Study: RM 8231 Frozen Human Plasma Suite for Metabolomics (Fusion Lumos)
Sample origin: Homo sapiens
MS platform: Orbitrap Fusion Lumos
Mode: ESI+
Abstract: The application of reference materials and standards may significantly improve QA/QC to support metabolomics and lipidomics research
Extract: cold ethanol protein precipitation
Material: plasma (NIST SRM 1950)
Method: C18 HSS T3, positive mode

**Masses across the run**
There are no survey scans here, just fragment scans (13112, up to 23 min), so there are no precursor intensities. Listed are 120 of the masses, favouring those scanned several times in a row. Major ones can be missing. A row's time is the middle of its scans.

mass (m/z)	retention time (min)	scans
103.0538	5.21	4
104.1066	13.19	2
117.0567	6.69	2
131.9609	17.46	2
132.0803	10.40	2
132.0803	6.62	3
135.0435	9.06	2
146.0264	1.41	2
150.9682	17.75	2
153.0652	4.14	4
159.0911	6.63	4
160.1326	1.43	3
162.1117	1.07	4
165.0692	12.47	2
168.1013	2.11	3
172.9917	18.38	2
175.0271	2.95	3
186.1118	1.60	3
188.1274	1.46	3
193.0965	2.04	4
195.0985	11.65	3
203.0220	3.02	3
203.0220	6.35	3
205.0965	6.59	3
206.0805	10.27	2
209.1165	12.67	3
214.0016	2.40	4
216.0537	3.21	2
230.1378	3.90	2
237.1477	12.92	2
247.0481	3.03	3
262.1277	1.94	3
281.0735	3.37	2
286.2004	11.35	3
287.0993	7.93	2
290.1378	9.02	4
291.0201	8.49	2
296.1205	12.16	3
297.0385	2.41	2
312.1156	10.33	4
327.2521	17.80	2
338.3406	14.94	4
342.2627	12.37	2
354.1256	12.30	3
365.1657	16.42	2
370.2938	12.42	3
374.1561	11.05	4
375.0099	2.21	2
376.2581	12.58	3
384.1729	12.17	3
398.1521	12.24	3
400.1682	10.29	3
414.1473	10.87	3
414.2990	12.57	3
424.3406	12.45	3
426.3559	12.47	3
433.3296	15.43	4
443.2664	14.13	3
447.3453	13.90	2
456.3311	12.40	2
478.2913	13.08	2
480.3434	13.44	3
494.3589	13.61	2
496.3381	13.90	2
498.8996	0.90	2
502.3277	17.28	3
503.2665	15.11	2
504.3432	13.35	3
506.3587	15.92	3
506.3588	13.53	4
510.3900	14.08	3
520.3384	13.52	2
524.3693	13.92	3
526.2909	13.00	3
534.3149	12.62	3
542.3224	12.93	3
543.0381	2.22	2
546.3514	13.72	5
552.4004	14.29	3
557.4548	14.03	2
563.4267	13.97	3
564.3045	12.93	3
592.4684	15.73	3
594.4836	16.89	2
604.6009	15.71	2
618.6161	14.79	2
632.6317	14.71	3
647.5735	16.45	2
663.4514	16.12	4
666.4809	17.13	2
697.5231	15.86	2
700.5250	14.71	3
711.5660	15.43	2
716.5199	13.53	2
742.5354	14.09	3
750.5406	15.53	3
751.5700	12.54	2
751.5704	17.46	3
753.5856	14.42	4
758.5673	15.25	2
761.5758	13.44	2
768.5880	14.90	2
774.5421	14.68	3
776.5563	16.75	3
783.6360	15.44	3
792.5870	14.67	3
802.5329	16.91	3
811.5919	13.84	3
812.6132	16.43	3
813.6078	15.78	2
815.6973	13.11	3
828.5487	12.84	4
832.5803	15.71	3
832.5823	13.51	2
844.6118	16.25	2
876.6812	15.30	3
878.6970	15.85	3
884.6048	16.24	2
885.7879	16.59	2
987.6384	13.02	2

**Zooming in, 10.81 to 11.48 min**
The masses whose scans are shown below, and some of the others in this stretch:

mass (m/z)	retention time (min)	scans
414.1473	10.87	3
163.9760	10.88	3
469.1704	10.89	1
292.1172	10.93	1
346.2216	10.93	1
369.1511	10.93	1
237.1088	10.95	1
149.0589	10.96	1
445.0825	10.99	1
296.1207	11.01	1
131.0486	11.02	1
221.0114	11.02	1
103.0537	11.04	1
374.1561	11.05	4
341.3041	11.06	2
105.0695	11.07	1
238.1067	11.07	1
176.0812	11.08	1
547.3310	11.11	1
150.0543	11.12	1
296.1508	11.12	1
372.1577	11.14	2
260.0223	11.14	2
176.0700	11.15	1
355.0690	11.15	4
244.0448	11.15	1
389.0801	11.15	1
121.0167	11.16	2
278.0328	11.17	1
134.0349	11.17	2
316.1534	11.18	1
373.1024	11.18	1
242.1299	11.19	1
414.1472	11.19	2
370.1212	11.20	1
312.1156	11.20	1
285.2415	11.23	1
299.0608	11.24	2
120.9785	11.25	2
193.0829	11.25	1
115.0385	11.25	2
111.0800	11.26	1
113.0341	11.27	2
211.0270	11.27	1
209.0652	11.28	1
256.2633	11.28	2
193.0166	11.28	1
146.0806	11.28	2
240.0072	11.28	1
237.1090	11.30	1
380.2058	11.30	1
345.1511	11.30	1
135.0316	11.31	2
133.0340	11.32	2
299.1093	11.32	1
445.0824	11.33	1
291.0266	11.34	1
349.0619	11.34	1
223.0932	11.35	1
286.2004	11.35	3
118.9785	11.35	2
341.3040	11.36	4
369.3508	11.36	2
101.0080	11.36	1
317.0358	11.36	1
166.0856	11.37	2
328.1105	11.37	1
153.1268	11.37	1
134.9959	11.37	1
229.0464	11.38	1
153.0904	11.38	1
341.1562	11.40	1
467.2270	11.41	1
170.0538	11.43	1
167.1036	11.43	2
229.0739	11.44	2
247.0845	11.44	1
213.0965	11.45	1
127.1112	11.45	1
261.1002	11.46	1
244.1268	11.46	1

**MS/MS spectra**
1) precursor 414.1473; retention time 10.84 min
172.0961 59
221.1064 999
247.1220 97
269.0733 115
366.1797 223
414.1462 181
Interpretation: Likely formula C21H23N3O4S ([M+H]+, ion C21H24N3O4S+). (p = 0.98). Likely class: Benzothiazepines.
Ranked candidates for C21H23N3O4S [M+H]+: O=C(O)COCCN1CCN(C2=Nc3ccccc3S(=O)c3ccccc32)CC1 (in silico), p=20%; something else, p=80%
Peak formulas, by exact mass: 172.0961: C8H14NO3+; 221.1064: C15H13N2+; 269.0733: C15H13N2OS+; 366.1797: C21H24N3O3+; 414.1462: C21H24N3O4S+ (precursor)

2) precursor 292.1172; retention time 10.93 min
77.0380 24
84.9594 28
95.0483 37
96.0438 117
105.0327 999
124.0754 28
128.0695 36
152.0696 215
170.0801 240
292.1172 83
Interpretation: Ion formula C15H18NO5+; adduct and structure open. (p = 1.00). Likely class: Benzene and substituted derivatives.
Peak formulas, by exact mass: 96.0438: C5H6NO+; 105.0327: C7H5O+; 152.0696: C8H10NO2+; 170.0801: C8H12NO3+; 292.1172: C15H18NO5+ (precursor)

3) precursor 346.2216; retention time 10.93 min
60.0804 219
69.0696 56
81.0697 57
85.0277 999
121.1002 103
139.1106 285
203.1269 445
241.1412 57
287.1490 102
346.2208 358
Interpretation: Fragments are those of a acylcarnitine. Mass fits CAR 10:1;O2, C17H31NO6, as [M+H]+. Only the carbons, unsaturation and extra oxygens of the chain are known.
Peak formulas, by exact mass: 60.0804: C3H10N+; 69.0696: C5H9+; 81.0697: C6H9+; 85.0277: C4H5O2+; 121.1002: C9H13+; 139.1106: C9H15O+; 203.1269: C10H19O4+; 241.1412: C13H21O4+; 346.2208: C17H32NO6+ (precursor)

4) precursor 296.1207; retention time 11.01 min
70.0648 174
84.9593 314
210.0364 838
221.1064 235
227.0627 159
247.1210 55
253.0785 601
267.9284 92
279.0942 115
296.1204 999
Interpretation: Level 2: C17H17N3S | [M+H]+ | c1ccc2c(c1)N=C(N1CCNCC1)c1ccccc1S2.
Peak formulas, by exact mass: 70.0648: C4H8N+; 210.0364: C13H8NS+; 221.1064: C15H13N2+; 227.0627: C13H11N2S+; 247.1210: C17H15N2+; 253.0785: C15H13N2S+; 296.1204: C17H18N3S+ (precursor)

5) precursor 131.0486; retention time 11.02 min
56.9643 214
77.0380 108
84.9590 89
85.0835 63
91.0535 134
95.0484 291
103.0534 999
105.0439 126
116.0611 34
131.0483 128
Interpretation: Ion formula C9H7O+; adduct and structure open. (p = 1.00).
Peak formulas, by exact mass: 77.0380: C6H5+; 103.0534: C8H7+; 131.0483: C9H7O+ (precursor)

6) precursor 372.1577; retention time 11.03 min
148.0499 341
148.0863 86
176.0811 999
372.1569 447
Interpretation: Neutral formula C19H22ClN5O ([M+H]+); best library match Trazodone, SMILES O=c1n(CCCN2CCN(c3cccc(Cl)c3)CC2)nc2ccccn12. Belongs to Organoheterocyclic compounds / Diazinanes.
Peak formulas, by exact mass: 148.0499: C7H6N3O+; 148.0863: C8H10N3+; 176.0811: C9H10N3O+; 372.1569: C19H23ClN5O+ (precursor)

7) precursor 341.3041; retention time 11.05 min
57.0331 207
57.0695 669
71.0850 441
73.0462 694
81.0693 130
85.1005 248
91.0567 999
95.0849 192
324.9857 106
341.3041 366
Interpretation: Ion formula C21H41O3+; adduct and structure open. (p = 1.00).
Peak formulas, by exact mass: 57.0331: C3H5O+; 57.0695: C4H9+; 71.0850: C5H11+; 81.0693: C6H9+; 85.1005: C6H13+; 95.0849: C7H11+; 341.3041: C21H41O3+ (precursor)

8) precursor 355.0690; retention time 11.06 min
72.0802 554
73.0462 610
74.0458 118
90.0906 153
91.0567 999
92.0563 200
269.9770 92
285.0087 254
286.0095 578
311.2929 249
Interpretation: Likely metal adduct ion. This scan alone may not settle the call. (p = 0.95)

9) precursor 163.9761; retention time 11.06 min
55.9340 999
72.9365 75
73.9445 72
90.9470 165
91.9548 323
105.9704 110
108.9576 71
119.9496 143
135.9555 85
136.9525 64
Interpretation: Likely inorganic or metal-containing ion. (p = 0.80)

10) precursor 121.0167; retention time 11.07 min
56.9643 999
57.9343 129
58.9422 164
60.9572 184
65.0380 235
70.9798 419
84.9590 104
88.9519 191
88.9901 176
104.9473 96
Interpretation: Likely inorganic or metal-containing ion. (p = 0.80)

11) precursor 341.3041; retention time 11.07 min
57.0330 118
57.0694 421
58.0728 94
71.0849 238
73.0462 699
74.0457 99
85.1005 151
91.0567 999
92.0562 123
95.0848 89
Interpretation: Ion formula C21H41O3+; adduct and structure open. This scan alone may not settle the call. Some main peaks are unassigned, so the spectrum may be mixed.

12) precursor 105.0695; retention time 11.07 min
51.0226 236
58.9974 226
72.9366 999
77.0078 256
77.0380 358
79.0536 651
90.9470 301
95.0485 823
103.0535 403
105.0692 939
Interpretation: Best ion formula, uncertain: C8H9+.

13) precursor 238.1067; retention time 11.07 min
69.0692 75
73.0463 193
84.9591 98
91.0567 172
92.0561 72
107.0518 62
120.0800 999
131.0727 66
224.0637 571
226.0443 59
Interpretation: Likely formula C12H15NO4 ([M+H]+, ion C12H16NO4+). (p = 0.97). Likely class: Carboxylic acids and derivatives.
Ranked candidates for C12H15NO4 [M+H]+: N-lactoyl-phenylalanine, CC(O)C(=O)NC(Cc1ccccc1)C(=O)O, p=18%; something else, p=82%
Peak formulas, by exact mass: 69.0692: C5H9+; 120.0800: C8H10N+

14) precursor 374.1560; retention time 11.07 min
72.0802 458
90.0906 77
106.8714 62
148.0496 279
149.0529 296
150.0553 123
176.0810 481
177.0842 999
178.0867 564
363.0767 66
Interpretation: By mass alone: 90.0906 C4H12NO+, 72.0802 C4H10N+.

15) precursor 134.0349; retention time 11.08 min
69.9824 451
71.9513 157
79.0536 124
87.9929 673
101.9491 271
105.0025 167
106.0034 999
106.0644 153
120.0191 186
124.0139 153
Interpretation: Mass differences fit C2H4 to 106.0034, C2H6O to 87.9929. By mass alone: 79.0536 C6H7+.

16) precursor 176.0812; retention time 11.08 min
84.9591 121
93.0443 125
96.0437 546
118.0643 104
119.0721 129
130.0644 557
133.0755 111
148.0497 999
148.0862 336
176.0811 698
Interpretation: Ion formula C9H10N3O+; adduct and structure open. (p = 1.00).
Peak formulas, by exact mass: 93.0443: C5H5N2+; 96.0437: C5H6NO+; 118.0643: C8H8N+; 119.0721: C8H9N+•; 133.0755: C8H9N2+; 148.0497: C7H6N3O+; 148.0862: C8H10N3+; 176.0811: C9H10N3O+ (precursor)

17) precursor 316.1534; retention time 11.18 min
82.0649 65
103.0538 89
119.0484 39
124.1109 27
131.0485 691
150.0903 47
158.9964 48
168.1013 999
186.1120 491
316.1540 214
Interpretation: Likely formula C18H21NO4 ([M+H]+, ion C18H22NO4+). (p = 0.99).
Ranked candidates for C18H21NO4 [M+H]+: CN1C2CCC1C(C(=O)O)C(OC(=O)C=Cc1ccccc1)C2, p=44%; COC(=O)C1C2CCC(CC1OC(=O)C=Cc1ccccc1)N2 (in silico), p=3%; something else, p=53%
Peak formulas, by exact mass: 82.0649: C5H8N+; 103.0538: C8H7+; 131.0485: C9H7O+; 150.0903: C9H12NO+; 168.1013: C9H14NO2+; 186.1120: C9H16NO3+; 316.1540: C18H22NO4+ (precursor)

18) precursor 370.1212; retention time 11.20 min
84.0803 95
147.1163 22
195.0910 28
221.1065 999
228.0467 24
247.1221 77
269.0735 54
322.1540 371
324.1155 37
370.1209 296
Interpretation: Likely formula C19H19N3O3S ([M+H]+, ion C19H20N3O3S+). (p = 0.97).
Ranked candidates for C19H19N3O3S [M+H]+: O=C(O)CN1CCN(C2=Nc3ccccc3S(=O)c3ccccc32)CC1 (in silico), p=22%; something else, p=78%
Peak formulas, by exact mass: 84.0803: C5H10N+; 221.1065: C15H13N2+; 247.1221: C17H15N2+; 370.1209: C19H20N3O3S+ (precursor)

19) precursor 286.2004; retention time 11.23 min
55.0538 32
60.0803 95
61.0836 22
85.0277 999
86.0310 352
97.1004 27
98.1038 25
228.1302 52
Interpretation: Fragments are those of a acylcarnitine. Mass fits CAR 8:1, C15H27NO4, as [M+H]+.
Peak formulas, by exact mass: 60.0803: C3H10N+; 85.0277: C4H5O2+

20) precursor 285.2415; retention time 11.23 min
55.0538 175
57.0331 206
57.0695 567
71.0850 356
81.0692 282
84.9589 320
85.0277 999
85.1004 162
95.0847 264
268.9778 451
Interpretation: Ion formula C17H33O3+; adduct and structure open. (p = 1.00).
Peak formulas, by exact mass: 55.0538: C4H7+; 57.0331: C3H5O+; 57.0695: C4H9+; 71.0850: C5H11+; 81.0692: C6H9+; 85.0277: C4H5O2+; 85.1004: C6H13+; 95.0847: C7H11+

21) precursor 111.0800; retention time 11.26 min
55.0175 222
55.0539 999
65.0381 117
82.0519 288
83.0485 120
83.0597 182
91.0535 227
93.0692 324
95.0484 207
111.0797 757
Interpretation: Ion formula C7H11O+; adduct and structure open. (p = 0.93).
Peak formulas, by exact mass: 55.0175: C3H3O+; 55.0539: C4H7+; 65.0381: C5H5+; 83.0485: C5H7O+; 93.0692: C7H9+; 95.0484: C6H7O+; 111.0797: C7H11O+ (precursor)

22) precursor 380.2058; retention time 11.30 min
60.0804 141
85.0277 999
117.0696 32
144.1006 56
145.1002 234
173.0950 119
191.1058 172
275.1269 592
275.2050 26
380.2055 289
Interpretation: Likely formula C20H29NO6 ([M+H]+, ion C20H30NO6+). (p = 0.97).
Ranked candidates for C20H29NO6 [M+H]+: CC(Cc1ccc(C(C)C(=O)O)cc1)C(=O)OC(CC(=O)[O-])C[N+](C)(C)C (in silico), p=12%; CC(Cc1ccc(C(C)C(=O)OC(CC(=O)[O-])C[N+](C)(C)C)cc1)C(=O)O (in silico), p=6%; something else, p=82%
Peak formulas, by exact mass: 60.0804: C3H10N+; 85.0277: C4H5O2+; 144.1006: C7H14NO2+; 145.1002: C11H13+; 173.0950: C12H13O+; 191.1058: C12H15O2+; 380.2055: C20H30NO6+ (precursor)

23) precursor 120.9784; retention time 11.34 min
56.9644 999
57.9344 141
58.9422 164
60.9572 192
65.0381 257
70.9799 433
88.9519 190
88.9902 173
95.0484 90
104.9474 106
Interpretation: Likely inorganic or metal-containing ion. This scan alone may not settle the call. (p = 0.78)

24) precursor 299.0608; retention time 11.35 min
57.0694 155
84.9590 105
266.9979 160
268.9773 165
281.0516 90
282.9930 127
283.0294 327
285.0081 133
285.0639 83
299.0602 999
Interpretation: By mass alone: 57.0694 C4H9+.

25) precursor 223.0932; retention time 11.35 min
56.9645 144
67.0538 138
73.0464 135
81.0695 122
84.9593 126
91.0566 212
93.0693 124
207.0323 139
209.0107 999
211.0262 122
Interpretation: Likely formula C10H16O4 ([M+Na]+, ion C10H16NaO4+). Some main peaks are unassigned, so the spectrum may be mixed.

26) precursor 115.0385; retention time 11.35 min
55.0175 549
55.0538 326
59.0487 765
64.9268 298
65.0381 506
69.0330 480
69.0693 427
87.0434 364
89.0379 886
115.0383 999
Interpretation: Mass differences fit CO to 87.0434, CH2O2 to 69.0330, C2H4O2 to 55.0175. By mass alone: 87.0434 C4H7O2+, 69.0330 C4H5O+, 65.0381 C5H5+, 59.0487 C3H7O+, 55.0538 C4H7+, 55.0175 C3H3O+.

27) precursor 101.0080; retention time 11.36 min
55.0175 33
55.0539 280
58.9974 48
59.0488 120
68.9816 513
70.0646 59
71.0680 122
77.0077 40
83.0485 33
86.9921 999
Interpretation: Reads as magnesium adduct ion (MgC2H5O3+). (p = 0.97)

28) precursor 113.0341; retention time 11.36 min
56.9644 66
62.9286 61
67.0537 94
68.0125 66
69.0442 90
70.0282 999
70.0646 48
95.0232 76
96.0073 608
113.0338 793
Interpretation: Tentatively Uracil, O=c1cc[nH]c(=O)[nH]1 (C4H4N2O2, [M+H]+). (p = 0.61). Likely class: Diazines.
Ranked candidates for C4H4N2O2 [M+H]+: Uracil, O=c1cc[nH]c(=O)[nH]1, p=61%; something else, p=39%
Peak formulas, by exact mass: 68.0125: C3H2NO+; 69.0442: C3H5N2+; 70.0282: C3H4NO+; 95.0232: C4H3N2O+; 96.0073: C4H2NO2+; 113.0338: C4H5N2O2+ (precursor)

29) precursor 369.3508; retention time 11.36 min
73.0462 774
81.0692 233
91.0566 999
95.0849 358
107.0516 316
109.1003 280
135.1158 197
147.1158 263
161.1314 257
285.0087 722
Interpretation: Ion formula C27H45+; adduct and structure open. This scan alone may not settle the call. Some main peaks are unassigned, so the spectrum may be mixed.

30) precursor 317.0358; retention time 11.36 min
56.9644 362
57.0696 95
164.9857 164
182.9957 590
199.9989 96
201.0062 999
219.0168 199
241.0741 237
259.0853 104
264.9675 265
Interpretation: Reads as calcium adduct ion (CaC11H17O6S+). (p = 0.57)

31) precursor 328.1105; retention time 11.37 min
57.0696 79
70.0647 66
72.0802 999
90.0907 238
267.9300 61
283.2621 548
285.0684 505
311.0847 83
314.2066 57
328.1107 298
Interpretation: Best ion formula, uncertain: C17H18N3O2S+. This scan alone may not settle the call.

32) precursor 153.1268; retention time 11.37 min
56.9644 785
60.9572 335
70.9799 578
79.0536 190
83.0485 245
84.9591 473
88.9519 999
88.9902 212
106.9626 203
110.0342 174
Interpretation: Likely formula C10H16O ([M+H]+, ion C10H17O+). Some main peaks are unassigned, so the spectrum may be mixed.

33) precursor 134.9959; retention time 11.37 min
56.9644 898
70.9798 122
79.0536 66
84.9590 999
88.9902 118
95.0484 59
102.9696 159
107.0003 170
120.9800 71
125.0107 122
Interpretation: Reads as calcium adduct ion (CaC2H7O4+). (p = 0.78)

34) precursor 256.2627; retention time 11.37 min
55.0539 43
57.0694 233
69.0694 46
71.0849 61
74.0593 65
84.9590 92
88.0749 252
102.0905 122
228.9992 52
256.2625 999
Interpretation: [M+H]+ of C16H33NO; probably Palmitamide, CCCCCCCCCCCCCCCC(N)=O or a near isomer. (p = 0.77). Likely class: Fatty Acyls.
Ranked candidates for C16H33NO [M+H]+: Palmitamide, CCCCCCCCCCCCCCCC(N)=O, p=44%; something else, p=56%
Peak formulas, by exact mass: 55.0539: C4H7+; 57.0694: C4H9+; 69.0694: C5H9+; 71.0849: C5H11+; 74.0593: C3H8NO+; 88.0749: C4H10NO+; 102.0905: C5H12NO+; 256.2625: C16H34NO+ (precursor)

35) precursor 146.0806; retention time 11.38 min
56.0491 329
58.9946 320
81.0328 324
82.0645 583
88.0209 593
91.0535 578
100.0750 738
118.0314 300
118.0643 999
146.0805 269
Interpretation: Best ion formula, uncertain: C6H12NO3+. (p = 0.51).
Peak formulas, by exact mass: 56.0491: C3H6N+; 81.0328: C5H5O+; 82.0645: C5H8N+; 100.0750: C5H10NO+; 146.0805: C6H12NO3+ (precursor)

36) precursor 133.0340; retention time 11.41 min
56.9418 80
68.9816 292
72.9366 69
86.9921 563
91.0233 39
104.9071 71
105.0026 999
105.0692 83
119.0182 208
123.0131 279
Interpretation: Reads as magnesium adduct ion (MgC3H9O4+). (p = 0.97)

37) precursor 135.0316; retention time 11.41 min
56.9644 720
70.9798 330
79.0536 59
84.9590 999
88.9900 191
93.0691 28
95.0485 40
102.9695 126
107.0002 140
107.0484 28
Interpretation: Mass differences fit C2H4 to 107.0002, C2H6O to 88.9900.

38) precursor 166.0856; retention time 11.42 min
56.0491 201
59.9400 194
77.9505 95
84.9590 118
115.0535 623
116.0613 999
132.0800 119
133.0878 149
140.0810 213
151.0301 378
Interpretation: Likely formula C9H11NO2 ([M+H]+, ion C9H12NO2+).

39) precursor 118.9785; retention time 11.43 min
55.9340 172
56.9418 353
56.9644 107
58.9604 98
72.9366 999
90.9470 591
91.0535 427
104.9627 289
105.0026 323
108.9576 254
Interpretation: Reads as iron adduct ion (FeC2H7O2+). (p = 0.97)

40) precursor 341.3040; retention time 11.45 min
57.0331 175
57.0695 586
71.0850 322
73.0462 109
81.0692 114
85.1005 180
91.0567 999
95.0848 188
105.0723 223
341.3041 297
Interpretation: Ion formula C21H41O3+; adduct and structure open. (p = 1.00). Likely class: Glycerolipids.
Peak formulas, by exact mass: 57.0331: C3H5O+; 57.0695: C4H9+; 71.0850: C5H11+; 81.0692: C6H9+; 85.1005: C6H13+; 95.0848: C7H11+; 341.3041: C21H41O3+ (precursor)

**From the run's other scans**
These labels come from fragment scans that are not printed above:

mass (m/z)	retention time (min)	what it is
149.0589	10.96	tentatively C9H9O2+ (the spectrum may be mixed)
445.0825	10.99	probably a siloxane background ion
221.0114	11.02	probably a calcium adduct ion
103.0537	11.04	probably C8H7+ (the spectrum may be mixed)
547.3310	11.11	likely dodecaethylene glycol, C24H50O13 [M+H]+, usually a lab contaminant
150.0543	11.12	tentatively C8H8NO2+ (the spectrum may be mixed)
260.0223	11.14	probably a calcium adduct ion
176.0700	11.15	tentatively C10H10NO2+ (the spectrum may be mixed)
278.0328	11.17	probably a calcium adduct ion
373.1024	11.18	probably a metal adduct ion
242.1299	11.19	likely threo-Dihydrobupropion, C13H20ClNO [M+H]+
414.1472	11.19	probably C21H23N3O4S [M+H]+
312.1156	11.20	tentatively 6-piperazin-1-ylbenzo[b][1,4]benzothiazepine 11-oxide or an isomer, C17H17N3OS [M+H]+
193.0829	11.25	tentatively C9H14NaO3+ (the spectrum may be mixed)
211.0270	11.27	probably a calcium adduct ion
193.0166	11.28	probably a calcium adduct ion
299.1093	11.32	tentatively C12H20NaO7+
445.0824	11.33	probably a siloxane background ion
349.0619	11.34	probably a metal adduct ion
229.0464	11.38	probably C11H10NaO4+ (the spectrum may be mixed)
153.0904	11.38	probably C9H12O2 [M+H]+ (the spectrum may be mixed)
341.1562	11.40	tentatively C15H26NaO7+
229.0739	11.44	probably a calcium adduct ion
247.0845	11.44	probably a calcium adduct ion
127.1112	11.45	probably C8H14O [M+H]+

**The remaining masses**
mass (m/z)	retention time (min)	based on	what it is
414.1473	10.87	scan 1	probably C21H23N3O4S [M+H]+
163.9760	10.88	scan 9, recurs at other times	probably an inorganic or metal-containing ion (perhaps background, or a peak's tail)
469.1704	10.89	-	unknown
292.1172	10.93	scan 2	C15H18NO5+
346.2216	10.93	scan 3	CAR 10:1;O2, C17H31NO6 [M+H]+
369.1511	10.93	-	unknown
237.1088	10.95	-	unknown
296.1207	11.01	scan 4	putatively c1ccc2c(c1)N=C(N1CCNCC1)c1ccccc1S2, C17H17N3S [M+H]+
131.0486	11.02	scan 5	C9H7O+
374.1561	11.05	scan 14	unknown
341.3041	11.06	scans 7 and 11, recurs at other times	C21H41O3+ (perhaps background, or a peak's tail)
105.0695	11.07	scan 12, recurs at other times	tentatively C8H9+ (perhaps background, or a peak's tail)
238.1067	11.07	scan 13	probably C12H15NO4 [M+H]+
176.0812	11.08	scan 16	C9H10N3O+
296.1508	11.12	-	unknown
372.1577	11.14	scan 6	putatively Trazodone, C19H22ClN5O [M+H]+
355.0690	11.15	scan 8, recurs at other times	probably a metal adduct ion (perhaps background, or a peak's tail)
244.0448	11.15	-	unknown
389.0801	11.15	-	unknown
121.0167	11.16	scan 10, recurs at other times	probably an inorganic or metal-containing ion (perhaps background, or a peak's tail)
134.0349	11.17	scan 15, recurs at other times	unknown (perhaps background, or a peak's tail)
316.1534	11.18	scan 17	probably C18H21NO4 [M+H]+
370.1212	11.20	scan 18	probably C19H19N3O3S [M+H]+
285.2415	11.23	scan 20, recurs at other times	C17H33O3+ (perhaps background, or a peak's tail)
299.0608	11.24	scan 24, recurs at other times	unknown (perhaps background, or a peak's tail)
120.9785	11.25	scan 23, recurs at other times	probably an inorganic or metal-containing ion (perhaps background, or a peak's tail)
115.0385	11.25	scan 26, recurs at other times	unknown (perhaps background, or a peak's tail)
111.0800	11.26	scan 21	C7H11O+
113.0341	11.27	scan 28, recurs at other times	tentatively Uracil, C4H4N2O2 [M+H]+ (perhaps background, or a peak's tail)
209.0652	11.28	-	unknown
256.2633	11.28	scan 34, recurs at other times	likely Palmitamide or an isomer, C16H33NO [M+H]+, usually a lab contaminant (perhaps background, or a peak's tail)
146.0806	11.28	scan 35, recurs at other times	tentatively C6H12NO3+ (perhaps background, or a peak's tail)
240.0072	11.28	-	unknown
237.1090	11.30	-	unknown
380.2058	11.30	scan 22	probably C20H29NO6 [M+H]+
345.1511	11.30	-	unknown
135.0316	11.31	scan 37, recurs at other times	unknown (perhaps background, or a peak's tail)
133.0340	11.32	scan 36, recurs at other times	probably a magnesium adduct ion (perhaps background, or a peak's tail)
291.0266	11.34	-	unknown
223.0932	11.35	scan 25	probably C10H16O4 [M+Na]+ (the spectrum may be mixed)
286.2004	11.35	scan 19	CAR 8:1, C15H27NO4 [M+H]+
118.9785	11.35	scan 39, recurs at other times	probably an iron adduct ion (perhaps background, or a peak's tail)
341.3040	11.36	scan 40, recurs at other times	C21H41O3+ (perhaps background, or a peak's tail)
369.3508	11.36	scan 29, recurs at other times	probably C27H45+ (the spectrum may be mixed) (perhaps background, or a peak's tail)
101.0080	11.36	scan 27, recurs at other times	probably a magnesium adduct ion (perhaps background, or a peak's tail)
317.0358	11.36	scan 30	probably a calcium adduct ion
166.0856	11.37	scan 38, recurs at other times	probably C9H11NO2 [M+H]+ (perhaps background, or a peak's tail)
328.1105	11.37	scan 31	tentatively C17H18N3O2S+
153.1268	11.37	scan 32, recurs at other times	probably C10H16O [M+H]+ (the spectrum may be mixed) (perhaps background, or a peak's tail)
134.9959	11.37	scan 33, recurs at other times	probably a calcium adduct ion (perhaps background, or a peak's tail)
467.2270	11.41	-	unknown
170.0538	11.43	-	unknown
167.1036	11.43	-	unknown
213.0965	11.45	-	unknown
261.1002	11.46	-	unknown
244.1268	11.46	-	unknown